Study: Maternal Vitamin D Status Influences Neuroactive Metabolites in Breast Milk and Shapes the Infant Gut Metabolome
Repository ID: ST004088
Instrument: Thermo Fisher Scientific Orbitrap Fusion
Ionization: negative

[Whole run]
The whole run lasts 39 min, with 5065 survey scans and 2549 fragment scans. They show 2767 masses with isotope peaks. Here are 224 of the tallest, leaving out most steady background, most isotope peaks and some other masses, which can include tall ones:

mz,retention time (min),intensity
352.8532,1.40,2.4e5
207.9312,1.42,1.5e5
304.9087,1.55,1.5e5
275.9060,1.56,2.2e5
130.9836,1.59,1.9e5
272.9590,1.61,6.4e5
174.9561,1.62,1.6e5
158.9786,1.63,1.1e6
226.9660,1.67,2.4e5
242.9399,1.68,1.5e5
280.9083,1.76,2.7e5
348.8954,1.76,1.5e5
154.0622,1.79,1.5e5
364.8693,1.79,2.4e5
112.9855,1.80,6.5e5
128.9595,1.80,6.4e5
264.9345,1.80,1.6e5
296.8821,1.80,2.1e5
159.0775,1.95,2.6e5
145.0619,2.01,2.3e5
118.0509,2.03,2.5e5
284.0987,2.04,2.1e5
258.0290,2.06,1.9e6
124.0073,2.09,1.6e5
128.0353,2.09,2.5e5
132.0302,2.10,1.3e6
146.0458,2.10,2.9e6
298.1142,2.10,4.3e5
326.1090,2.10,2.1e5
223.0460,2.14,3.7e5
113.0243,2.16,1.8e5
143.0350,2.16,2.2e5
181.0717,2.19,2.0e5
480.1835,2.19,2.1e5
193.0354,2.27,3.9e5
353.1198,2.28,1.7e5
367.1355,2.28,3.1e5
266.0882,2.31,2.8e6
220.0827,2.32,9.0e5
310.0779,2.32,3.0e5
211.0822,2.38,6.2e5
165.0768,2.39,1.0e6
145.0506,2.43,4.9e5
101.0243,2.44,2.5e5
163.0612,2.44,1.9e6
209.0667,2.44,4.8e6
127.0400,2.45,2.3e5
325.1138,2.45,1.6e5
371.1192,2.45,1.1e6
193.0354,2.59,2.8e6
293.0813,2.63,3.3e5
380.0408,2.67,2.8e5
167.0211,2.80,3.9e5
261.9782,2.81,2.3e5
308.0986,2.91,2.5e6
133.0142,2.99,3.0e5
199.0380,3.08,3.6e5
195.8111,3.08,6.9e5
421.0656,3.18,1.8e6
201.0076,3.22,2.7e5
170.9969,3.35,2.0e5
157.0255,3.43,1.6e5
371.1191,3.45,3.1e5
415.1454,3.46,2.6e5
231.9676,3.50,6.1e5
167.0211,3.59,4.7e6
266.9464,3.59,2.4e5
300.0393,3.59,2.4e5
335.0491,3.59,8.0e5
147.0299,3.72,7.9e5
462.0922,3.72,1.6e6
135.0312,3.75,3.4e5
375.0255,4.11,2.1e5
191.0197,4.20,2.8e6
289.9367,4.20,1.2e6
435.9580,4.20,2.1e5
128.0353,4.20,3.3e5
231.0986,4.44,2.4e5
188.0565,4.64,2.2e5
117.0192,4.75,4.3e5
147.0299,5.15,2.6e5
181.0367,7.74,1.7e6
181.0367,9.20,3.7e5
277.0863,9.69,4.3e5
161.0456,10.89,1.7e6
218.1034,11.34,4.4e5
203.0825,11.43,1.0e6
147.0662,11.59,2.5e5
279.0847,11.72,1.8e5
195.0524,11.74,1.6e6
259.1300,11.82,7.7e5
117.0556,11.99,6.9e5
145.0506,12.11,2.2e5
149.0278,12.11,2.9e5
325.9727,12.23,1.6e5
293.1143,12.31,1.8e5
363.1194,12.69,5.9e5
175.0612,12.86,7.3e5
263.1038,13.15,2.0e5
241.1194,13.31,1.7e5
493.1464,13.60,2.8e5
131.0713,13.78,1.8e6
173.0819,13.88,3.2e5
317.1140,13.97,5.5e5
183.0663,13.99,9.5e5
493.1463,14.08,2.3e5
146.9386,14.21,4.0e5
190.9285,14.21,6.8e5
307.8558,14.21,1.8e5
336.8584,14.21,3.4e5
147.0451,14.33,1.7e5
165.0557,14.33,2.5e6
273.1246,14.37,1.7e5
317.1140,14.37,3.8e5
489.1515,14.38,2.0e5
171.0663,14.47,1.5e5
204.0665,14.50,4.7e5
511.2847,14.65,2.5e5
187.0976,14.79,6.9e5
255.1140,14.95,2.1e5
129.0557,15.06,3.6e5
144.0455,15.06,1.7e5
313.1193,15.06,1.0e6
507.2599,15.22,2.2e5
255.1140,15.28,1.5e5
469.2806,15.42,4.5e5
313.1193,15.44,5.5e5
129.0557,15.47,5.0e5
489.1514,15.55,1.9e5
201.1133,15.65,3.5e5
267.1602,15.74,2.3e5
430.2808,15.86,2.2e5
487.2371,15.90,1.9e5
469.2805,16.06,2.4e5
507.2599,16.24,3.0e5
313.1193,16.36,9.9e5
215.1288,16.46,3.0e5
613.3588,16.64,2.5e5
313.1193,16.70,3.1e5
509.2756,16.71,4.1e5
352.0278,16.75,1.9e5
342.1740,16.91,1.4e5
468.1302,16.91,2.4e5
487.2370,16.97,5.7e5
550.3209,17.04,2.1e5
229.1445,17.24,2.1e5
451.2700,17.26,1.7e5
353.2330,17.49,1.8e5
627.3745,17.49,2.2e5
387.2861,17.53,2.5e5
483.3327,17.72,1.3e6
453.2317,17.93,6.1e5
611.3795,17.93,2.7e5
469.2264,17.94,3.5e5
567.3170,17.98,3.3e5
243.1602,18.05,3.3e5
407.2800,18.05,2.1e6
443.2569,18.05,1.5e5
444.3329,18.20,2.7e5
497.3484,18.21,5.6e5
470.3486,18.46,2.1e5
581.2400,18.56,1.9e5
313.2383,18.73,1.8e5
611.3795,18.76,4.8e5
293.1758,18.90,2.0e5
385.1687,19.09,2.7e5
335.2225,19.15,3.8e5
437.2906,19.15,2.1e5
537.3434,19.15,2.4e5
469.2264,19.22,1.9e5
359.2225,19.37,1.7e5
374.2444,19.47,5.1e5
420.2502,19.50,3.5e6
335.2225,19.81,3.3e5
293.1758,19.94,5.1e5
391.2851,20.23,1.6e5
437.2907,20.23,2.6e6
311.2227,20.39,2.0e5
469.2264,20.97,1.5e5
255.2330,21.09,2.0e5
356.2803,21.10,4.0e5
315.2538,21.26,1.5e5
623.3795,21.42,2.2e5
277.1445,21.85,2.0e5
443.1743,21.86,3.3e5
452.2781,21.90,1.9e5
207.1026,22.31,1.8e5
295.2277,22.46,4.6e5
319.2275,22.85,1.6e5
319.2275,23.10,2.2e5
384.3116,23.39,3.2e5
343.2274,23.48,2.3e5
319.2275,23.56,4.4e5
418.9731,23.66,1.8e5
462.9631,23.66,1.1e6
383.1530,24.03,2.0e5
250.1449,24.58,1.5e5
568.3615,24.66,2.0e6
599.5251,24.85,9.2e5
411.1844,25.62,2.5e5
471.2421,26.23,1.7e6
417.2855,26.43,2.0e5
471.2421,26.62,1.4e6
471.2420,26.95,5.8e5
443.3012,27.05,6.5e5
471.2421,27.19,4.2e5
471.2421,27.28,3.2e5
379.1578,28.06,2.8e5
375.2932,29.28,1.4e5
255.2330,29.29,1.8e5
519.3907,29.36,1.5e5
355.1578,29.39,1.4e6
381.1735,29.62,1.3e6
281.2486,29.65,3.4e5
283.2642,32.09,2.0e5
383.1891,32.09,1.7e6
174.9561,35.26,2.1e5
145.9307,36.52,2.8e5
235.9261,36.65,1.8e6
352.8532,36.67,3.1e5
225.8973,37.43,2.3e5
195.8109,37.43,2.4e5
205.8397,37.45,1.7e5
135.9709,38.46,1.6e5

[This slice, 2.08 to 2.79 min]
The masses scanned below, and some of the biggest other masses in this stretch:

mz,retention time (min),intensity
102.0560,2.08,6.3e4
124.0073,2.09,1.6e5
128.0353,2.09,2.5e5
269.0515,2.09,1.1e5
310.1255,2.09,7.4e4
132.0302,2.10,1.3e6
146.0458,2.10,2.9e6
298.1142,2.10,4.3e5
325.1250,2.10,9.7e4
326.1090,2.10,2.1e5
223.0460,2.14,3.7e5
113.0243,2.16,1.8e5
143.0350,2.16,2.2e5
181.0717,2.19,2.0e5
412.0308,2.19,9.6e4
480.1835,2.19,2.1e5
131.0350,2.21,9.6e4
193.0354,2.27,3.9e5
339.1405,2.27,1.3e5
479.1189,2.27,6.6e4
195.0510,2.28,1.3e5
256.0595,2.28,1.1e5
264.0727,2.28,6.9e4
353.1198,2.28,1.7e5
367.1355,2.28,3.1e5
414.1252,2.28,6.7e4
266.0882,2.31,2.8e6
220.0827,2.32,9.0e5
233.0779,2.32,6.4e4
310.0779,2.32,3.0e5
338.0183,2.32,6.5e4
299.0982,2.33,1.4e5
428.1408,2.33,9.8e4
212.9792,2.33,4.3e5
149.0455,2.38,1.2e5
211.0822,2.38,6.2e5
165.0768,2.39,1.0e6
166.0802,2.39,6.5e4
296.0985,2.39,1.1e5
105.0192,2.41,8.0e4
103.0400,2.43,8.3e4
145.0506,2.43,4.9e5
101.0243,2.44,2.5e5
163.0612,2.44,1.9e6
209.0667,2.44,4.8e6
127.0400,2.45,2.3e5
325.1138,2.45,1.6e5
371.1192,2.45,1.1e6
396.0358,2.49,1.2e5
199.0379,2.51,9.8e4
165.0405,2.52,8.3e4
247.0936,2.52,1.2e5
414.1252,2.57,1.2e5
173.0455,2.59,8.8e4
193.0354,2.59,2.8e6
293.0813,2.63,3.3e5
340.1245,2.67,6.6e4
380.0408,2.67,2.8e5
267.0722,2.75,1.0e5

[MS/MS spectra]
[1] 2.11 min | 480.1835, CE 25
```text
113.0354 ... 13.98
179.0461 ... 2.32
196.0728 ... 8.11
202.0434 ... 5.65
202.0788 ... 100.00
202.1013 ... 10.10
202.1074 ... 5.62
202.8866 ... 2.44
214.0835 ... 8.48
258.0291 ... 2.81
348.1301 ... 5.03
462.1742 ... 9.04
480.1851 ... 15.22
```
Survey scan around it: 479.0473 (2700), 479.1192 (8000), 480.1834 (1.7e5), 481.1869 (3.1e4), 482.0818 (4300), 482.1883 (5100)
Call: No formula scored well. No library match.

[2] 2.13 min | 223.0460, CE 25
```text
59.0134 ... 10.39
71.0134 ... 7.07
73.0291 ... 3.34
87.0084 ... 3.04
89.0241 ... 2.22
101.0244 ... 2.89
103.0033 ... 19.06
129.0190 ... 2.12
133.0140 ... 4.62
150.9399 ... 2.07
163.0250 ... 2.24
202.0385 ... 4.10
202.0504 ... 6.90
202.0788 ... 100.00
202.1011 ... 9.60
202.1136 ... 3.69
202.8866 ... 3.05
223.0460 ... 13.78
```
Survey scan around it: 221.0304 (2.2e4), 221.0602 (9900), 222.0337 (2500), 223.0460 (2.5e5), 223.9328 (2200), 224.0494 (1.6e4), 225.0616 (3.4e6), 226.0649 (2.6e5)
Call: Best ion formula, uncertain: C7H11O8-. Some main peaks are unassigned, so the spectrum may be mixed.

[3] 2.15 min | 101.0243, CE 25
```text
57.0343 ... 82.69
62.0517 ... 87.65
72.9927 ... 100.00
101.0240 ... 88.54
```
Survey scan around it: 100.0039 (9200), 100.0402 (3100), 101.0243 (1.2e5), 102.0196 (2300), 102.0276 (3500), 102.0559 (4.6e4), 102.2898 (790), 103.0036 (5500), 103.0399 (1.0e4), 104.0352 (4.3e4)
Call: Ion C4H5O3-, likely [M-H]- of C4H6O3; structure open. Confidence 0.88.
Annotated peaks:
  57.0343 C3H5O- (CO2 lost)
  72.9927 C2HO3- (C2H4 lost)
  101.0240 precursor
Ranked candidates for C4H6O3 [M-H]-:
  2,2-dihydroxy-3-methylcyclopropan-1-one, CC1C(=O)C1(O)O 0.26
  3-ethyl-3-hydroxyoxiran-2-one, CCC1(O)OC1=O 0.06
  3-hydroxybut-3-enoic Acid, C=C(O)CC(=O)O 0.04
  Acetoacetic acid, CC(=O)CC(=O)O 0.04
  other 0.60

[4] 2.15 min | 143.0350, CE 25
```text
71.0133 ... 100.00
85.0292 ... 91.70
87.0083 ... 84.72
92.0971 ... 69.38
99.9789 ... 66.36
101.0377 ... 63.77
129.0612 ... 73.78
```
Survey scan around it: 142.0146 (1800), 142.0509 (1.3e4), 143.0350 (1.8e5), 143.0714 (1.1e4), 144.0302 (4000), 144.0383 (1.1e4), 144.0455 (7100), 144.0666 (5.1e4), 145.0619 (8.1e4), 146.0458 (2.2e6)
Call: The ion is C6H7O4-. Confidence 0.93.
Annotated peaks:
  71.0133 C3H3O2- (C3H4O2 lost)
  85.0292 C4H5O2- (C2H2O2 lost)
  87.0083 C3H3O3- (C3H4O lost)

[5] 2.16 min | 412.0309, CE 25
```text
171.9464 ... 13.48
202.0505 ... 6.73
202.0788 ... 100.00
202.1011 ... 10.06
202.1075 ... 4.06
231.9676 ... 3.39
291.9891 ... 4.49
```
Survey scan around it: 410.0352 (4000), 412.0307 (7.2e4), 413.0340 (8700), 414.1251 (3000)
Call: Likely copper adduct ion: CuC13H19NO10-. Confidence 0.52.

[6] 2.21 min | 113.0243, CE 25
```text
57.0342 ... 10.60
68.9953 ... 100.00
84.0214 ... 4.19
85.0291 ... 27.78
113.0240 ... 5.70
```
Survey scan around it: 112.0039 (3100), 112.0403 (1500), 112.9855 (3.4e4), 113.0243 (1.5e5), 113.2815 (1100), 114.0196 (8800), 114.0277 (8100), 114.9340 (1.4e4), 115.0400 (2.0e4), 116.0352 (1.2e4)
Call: The ion is C5H5O3-. May be an in-source fragment. Some main peaks are unassigned, so the spectrum may be mixed.

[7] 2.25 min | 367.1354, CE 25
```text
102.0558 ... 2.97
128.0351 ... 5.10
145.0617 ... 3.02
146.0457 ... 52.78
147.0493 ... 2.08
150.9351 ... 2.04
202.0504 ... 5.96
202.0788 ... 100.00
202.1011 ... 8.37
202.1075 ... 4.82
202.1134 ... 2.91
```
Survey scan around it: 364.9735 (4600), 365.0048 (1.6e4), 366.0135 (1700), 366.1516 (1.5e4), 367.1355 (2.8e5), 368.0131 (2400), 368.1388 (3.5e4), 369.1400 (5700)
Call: No formula scored well. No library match.

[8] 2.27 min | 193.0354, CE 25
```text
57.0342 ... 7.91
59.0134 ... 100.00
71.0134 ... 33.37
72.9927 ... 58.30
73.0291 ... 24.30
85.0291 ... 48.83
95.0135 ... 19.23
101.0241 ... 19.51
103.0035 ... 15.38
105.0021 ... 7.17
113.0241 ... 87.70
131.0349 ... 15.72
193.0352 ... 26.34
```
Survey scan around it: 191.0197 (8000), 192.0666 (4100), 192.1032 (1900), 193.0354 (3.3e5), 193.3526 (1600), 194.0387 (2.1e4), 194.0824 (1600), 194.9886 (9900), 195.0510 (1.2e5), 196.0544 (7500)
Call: Tentatively 2,3,4,5-tetrahydroxy-6-oxohexanoic acid, O=CC(O)C(O)C(O)C(O)C(=O)O or a related isomer (C6H10O7, [M-H]-). Confidence 0.63. Class: Organooxygen compounds.
Annotated peaks:
  57.0342 C3H5O-
  59.0134 C2H3O2-
  71.0134 C3H3O2-
  72.9927 C2HO3-
  73.0291 C3H5O2-
  85.0291 C4H5O2-
  95.0135 C5H3O2-
  101.0241 C4H5O3- (C2H4O4 lost)
  103.0035 C3H3O4- (C3H6O3 lost)
  113.0241 C5H5O3- (CH4O4 lost)
  131.0349 C5H7O4- (CH2O3 lost)
  193.0352 precursor

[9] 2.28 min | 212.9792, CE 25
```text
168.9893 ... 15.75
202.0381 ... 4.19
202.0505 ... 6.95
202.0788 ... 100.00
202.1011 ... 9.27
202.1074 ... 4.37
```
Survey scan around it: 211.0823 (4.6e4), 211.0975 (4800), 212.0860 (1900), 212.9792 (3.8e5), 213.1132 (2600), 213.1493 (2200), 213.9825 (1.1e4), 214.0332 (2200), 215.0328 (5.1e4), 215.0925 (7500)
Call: The ion is C4F7O2-. Some main peaks are unassigned, so the spectrum may be mixed.

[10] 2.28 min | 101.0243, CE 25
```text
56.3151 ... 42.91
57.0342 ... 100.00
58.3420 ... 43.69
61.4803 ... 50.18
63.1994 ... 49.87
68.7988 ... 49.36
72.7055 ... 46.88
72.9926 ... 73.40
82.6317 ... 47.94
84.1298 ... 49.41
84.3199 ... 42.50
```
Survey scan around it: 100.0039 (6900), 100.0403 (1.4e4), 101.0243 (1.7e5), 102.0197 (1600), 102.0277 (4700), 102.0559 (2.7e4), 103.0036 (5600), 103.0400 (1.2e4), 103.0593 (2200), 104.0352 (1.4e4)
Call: Ion C4H5O3-, likely [M-H]- of C4H6O3; structure open. Some main peaks are unassigned, so the spectrum may be mixed.

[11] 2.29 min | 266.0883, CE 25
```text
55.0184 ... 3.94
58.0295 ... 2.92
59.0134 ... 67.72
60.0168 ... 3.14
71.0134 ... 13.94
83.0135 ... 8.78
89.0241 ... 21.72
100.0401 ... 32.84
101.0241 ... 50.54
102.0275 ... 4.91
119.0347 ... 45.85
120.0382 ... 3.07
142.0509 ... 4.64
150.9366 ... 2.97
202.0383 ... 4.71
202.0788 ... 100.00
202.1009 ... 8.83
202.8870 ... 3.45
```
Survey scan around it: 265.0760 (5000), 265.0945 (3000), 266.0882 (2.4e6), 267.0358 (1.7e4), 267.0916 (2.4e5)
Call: The ion is C9H16NO8-. Confidence 1.00. Class: Organooxygen compounds.
Annotated peaks:
  59.0134 C2H3O2-
  71.0134 C3H3O2-
  83.0135 C4H3O2-
  89.0241 C3H5O3-
  100.0401 C4H6NO2-
  101.0241 C4H5O3-
  119.0347 C4H7O4-
  142.0509 C6H8NO3-

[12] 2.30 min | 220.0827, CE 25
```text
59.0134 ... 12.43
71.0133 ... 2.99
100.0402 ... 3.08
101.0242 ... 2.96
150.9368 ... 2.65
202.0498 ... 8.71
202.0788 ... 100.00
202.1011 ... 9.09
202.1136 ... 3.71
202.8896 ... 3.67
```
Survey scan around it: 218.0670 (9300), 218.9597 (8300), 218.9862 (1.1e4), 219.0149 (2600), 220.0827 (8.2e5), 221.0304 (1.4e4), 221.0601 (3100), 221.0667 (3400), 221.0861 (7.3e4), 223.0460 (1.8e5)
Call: Comes out with scan 11, and the two masses fit one molecule, C8H15NO6, as [M+HCOO]- there and [M-H]- here. That would make the ion C8H14NO6-.

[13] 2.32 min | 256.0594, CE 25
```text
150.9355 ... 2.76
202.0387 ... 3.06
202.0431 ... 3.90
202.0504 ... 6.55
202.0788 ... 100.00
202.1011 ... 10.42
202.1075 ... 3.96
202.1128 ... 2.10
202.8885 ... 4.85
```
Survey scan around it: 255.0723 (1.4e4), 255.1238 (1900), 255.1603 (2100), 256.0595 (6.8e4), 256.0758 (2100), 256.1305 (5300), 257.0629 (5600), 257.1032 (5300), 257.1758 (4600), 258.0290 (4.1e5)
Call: Elutes with scan 11, and together they fit one molecule, C8H15NO6, as [M+HCOO]- there and [M+Cl]- here. The ion is then C8H15ClNO6-.

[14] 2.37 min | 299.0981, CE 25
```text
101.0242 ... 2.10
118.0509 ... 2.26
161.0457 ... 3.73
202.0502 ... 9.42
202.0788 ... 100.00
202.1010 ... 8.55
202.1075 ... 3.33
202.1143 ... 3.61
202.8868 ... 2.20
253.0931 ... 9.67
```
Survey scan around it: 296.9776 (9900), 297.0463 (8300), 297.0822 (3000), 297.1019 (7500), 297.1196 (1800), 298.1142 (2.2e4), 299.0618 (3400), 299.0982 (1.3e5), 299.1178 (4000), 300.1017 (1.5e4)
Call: The ion is C10H19O10-. Some main peaks are unassigned, so the spectrum may be mixed.

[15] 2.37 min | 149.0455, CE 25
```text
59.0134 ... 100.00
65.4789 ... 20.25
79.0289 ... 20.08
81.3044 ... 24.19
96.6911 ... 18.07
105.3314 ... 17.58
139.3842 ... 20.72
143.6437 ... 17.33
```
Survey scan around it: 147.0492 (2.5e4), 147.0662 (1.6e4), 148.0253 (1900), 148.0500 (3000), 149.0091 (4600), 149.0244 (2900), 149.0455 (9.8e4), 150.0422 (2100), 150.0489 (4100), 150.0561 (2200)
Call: The ion is C5H9O5-. Some main peaks are unassigned, so the spectrum may be mixed.

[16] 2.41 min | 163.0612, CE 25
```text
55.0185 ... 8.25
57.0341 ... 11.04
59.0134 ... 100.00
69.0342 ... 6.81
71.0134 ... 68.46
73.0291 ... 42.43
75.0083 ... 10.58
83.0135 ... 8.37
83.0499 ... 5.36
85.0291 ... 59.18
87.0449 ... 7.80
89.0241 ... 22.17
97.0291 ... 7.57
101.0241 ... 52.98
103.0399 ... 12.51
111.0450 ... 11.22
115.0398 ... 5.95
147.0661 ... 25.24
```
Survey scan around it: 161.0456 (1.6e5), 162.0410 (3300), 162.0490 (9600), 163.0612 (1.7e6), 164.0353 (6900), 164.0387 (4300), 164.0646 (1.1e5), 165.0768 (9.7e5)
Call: The ion is C6H11O5-. This ion alone may not settle the call. Confidence 0.96.
Annotated peaks:
  55.0185 C3H3O-
  57.0341 C3H5O-
  59.0134 C2H3O2-
  69.0342 C4H5O- (C2H6O4 lost)
  71.0134 C3H3O2- (C3H8O3 lost)
  73.0291 C3H5O2- (C3H6O3 lost)
  75.0083 C2H3O3- (C4H8O2 lost)
  83.0135 C4H3O2-
  83.0499 C5H7O- (CH4O4 lost)
  85.0291 C4H5O2- (C2H6O3 lost)
  87.0449 C4H7O2- (C2H4O3 lost)
  89.0241 C3H5O3- (C3H6O2 lost)
  97.0291 C5H5O2-
  101.0241 C4H5O3- (C2H6O2 lost)
  103.0399 C4H7O3- (C2H4O2 lost)
  115.0398 C5H7O3- (CH4O2 lost)

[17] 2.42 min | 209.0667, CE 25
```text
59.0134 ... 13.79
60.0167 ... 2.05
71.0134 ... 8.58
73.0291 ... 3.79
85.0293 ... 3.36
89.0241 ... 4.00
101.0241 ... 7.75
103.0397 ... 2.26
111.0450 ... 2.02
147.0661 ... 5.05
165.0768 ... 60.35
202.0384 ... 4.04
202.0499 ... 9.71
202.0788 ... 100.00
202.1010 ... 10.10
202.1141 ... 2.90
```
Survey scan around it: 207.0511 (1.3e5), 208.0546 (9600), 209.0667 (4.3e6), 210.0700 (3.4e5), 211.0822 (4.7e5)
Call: The ion is C7H13O7-. Some main peaks are unassigned, so the spectrum may be mixed.

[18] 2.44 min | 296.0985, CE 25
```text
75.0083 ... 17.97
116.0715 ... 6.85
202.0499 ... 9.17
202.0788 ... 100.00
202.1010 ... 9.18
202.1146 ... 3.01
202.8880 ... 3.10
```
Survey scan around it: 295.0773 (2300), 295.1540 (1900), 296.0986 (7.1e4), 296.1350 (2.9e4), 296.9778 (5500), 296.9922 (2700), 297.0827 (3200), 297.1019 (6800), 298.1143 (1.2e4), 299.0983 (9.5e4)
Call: No formula scored well. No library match.

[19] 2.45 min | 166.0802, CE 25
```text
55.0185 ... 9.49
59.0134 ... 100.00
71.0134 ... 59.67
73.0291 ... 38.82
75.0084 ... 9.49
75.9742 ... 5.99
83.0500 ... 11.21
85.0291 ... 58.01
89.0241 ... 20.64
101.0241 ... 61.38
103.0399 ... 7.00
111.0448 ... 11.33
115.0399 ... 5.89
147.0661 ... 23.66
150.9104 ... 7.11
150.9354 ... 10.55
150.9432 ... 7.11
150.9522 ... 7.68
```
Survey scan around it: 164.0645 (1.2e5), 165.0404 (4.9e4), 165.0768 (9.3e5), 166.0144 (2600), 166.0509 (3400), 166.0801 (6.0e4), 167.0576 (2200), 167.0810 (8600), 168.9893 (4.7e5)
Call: Tentatively Fucitol, CC(O)C(O)C(O)C(O)CO (C6H14O5, [M-H]-). The selected precursor is its M+1 isotope peak. Confidence 0.67.

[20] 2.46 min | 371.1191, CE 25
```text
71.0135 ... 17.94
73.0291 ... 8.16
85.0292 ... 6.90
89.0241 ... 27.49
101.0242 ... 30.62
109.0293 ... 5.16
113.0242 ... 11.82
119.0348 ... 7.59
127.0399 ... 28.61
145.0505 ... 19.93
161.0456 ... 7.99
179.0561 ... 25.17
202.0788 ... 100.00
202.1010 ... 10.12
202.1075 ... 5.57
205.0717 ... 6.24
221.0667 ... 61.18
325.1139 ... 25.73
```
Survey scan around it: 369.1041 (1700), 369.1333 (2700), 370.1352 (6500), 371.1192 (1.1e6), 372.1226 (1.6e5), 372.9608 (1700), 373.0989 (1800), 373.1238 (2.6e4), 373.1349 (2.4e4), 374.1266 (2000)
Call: The ion is C13H23O12-. Confidence 0.98.
Annotated peaks:
  71.0135 C3H3O2-
  73.0291 C3H5O2-
  85.0292 C4H5O2-
  89.0241 C3H5O3-
  101.0242 C4H5O3-
  109.0293 C6H5O2-
  113.0242 C5H5O3-
  119.0348 C4H7O4-
  127.0399 C6H7O3-
  145.0505 C6H9O4-
  161.0456 C6H9O5-
  179.0561 C6H11O6-
  205.0717 C8H13O6-
  221.0667 C8H13O7-
  325.1139 C12H21O10- (CH2O2 lost)

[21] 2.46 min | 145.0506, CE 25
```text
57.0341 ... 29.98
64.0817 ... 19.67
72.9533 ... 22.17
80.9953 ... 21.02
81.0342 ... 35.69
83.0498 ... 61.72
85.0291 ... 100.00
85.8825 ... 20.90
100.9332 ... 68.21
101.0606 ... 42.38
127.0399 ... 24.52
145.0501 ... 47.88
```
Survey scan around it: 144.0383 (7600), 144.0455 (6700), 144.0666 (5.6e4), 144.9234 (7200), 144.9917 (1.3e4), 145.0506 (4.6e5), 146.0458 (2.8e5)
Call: Comes out with scan 20, whose fragments include this mass, so it may be a piece formed before the scan. From this scan alone: The ion is C6H9O4-. Confidence 1.00.
Annotated peaks:
  57.0341 C3H5O- (C3H4O3 lost)
  81.0342 C5H5O- (CH2O2 + H2O lost)
  83.0498 C5H7O- (CH2O3 lost)
  85.0291 C4H5O2- (C2H4O2 lost)
  101.0606 C5H9O2- (CO2 lost)
  127.0399 C6H7O3- (H2O lost)
  145.0501 precursor

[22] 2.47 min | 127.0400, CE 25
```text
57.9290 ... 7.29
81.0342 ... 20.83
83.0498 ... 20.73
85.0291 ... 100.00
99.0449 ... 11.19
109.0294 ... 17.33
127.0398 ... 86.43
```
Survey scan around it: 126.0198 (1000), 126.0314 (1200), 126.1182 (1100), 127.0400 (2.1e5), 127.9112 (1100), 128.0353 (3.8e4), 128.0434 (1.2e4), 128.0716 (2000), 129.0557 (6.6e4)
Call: Comes out with scan 20, which has this ion among its fragments, so it may be a piece broken off in the ion source. Going by this scan only: The ion is C6H7O3-. Confidence 1.00.
Annotated peaks:
  81.0342 C5H5O- (CH2O2 lost)
  83.0498 C5H7O- (CO2 lost)
  85.0291 C4H5O2- (C2H2O lost)
  99.0449 C5H7O2- (CO lost)
  109.0294 C6H5O2- (H2O lost)
  127.0398 precursor

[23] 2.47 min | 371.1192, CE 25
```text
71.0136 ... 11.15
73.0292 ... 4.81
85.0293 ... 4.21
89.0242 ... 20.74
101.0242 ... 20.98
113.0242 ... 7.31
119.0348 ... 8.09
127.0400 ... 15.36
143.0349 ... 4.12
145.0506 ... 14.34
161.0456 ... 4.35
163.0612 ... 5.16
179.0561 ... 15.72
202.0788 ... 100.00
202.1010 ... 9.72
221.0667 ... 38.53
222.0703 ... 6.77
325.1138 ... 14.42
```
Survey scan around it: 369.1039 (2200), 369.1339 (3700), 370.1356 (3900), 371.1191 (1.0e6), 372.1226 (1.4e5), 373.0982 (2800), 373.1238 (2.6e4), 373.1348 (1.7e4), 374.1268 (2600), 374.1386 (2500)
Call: The ion is C13H23O12-. Confidence 0.98.
Annotated peaks:
  71.0136 C3H3O2-
  73.0292 C3H5O2-
  85.0293 C4H5O2-
  89.0242 C3H5O3-
  101.0242 C4H5O3-
  113.0242 C5H5O3-
  119.0348 C4H7O4-
  127.0400 C6H7O3-
  143.0349 C6H7O4-
  145.0506 C6H9O4-
  161.0456 C6H9O5-
  163.0612 C6H11O5-
  179.0561 C6H11O6-
  221.0667 C8H13O7-
  325.1138 C12H21O10- (CH2O2 lost)

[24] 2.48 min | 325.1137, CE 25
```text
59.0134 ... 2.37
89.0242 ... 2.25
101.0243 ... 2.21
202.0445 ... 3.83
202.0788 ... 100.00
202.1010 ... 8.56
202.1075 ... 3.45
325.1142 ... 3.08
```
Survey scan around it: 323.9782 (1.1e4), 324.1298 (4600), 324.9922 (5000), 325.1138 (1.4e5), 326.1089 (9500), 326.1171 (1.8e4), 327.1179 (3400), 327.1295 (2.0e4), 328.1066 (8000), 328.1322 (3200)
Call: Appears at about the same time as scan 20, which has this ion among its fragments, so it may be a piece broken off in the ion source. From this scan alone: The ion is C12H21O10-. This ion alone may not settle the call. Some main peaks are unassigned, so the spectrum may be mixed.

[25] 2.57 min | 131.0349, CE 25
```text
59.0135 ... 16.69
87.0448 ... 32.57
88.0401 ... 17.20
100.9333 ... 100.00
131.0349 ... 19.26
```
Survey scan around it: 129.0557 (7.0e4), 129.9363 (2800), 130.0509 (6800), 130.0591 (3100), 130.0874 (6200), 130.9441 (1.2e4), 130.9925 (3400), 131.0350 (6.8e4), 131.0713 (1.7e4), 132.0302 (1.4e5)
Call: Ion C5H7O4-, likely [M-H]- of C5H8O4; structure open. Some main peaks are unassigned, so the spectrum may be mixed.

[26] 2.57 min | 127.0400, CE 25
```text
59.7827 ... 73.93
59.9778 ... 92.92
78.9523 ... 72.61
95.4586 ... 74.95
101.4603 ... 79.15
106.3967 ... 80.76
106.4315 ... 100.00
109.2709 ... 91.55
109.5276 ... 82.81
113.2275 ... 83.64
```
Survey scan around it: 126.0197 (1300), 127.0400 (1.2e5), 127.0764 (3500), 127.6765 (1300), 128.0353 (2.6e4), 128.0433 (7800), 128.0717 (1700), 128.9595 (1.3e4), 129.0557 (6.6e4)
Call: Appears at about the same time as scan 20, whose fragments include this mass, so it may be a piece formed before the scan. Going by this scan only: The ion is C6H7O3-. This scan alone may not settle the call. Some main peaks are unassigned, so the spectrum may be mixed.

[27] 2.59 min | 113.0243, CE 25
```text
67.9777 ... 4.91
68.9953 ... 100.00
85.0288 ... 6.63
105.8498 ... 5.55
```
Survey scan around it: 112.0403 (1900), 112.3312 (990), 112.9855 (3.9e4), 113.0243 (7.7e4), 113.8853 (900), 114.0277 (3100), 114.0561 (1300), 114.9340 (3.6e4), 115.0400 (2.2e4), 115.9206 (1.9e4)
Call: Ion C5H5O3-, likely [M-H]- of C5H6O3; structure open. Some main peaks are unassigned, so the spectrum may be mixed.

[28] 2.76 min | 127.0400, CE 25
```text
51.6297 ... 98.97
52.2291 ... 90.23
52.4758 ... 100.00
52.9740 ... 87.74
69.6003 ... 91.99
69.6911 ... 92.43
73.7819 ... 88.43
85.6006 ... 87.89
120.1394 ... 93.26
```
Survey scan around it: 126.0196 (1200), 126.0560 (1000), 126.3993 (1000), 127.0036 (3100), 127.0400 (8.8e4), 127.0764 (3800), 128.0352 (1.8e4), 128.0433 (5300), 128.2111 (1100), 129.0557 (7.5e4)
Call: This mass peaks at the same time as that of scan 20, whose fragments include this mass, so it may be a piece broken off in the ion source. Going by this scan only: Best ion formula, uncertain: C6H7O3-. This ion alone may not settle the call. Some main peaks are unassigned, so the spectrum may be mixed.

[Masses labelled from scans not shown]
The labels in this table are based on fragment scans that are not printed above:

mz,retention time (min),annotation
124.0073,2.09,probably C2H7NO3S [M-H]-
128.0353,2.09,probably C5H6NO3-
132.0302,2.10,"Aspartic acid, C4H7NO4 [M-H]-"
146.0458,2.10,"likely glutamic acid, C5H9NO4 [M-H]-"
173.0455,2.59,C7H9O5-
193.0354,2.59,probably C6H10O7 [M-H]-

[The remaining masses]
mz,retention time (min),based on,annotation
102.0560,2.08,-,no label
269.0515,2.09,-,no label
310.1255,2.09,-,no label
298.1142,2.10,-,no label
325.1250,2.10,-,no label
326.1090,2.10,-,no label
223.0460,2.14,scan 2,tentatively C7H11O8- (the spectrum may be mixed)
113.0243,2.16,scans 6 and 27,probably C5H6O3 [M-H]- (the spectrum may be mixed)
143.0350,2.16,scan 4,C6H7O4-
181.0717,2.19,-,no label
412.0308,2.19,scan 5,probably a copper adduct ion
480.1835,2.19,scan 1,no label
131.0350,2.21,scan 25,probably C5H8O4 [M-H]- (the spectrum may be mixed)
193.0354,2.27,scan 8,"tentatively 2,3,4,5-tetrahydroxy-6-oxohexanoic acid or an isomer, C6H10O7 [M-H]-"
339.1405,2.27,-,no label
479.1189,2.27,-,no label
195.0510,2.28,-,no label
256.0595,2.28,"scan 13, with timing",probably [M+Cl]- of the molecule that gives 266.0882 (C8H15NO6)
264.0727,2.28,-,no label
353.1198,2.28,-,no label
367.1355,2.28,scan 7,no label
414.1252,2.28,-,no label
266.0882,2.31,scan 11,"C9H16NO8-, which with 220.0827 and 256.0595 fits [M+HCOO]- of C8H15NO6"
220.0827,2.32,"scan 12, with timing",probably [M-H]- of the molecule that gives 266.0882 (C8H15NO6)
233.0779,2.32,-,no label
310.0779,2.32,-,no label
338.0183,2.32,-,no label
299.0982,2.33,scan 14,probably C10H19O10- (the spectrum may be mixed)
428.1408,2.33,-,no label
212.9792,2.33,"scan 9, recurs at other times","probably C4F7O2- (the spectrum may be mixed) (perhaps background, or a peak's tail)"
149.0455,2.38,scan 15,probably C5H9O5- (the spectrum may be mixed)
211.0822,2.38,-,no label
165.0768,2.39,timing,probably an in-source fragment of the molecule that gives 209.0667 (C6H12O5)
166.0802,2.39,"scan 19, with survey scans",probably an isotope peak of 165.0768
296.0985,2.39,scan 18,no label
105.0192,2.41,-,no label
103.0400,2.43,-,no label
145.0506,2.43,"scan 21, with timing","C6H9O4-, probably an in-source fragment of the molecule that gives 371.1192 (C13H23O12-)"
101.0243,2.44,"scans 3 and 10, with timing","C4H5O3-, probably an in-source fragment of the molecule that gives 209.0667 (C6H12O5)"
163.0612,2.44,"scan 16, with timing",probably [M-H]- of the molecule that gives 209.0667 (C6H12O5)
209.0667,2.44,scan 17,"probably C7H13O7- (the spectrum may be mixed), which with 163.0612, 199.0379, 101.0243 and 165.0768 fits [M+HCOO]- of C6H12O5"
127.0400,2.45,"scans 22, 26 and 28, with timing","C6H7O3-, probably an in-source fragment of the molecule that gives 371.1192 (C13H23O12-)"
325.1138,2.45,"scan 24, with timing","C12H21O10-, probably an in-source fragment of the molecule that gives 371.1192 (C13H23O12-)"
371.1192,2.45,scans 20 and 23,C13H23O12-
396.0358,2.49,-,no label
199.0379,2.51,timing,probably [M+Cl]- of the molecule that gives 209.0667 (C6H12O5)
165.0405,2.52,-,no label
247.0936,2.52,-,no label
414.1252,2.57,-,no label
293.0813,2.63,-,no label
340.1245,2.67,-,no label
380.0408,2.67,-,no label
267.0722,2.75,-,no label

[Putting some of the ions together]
- At 2.31 min, 3 masses probably come from one molecule, C8H15NO6: 266.0882 [M+HCOO]-, 220.0827 [M-H]- and 256.0595 [M+Cl]-.
- At 2.44 min, 5 masses probably come from one molecule, C6H12O5: 209.0667 [M+HCOO]-, 163.0612 [M-H]-, 199.0379 [M+Cl]-, 101.0243 fragment and 165.0768 fragment.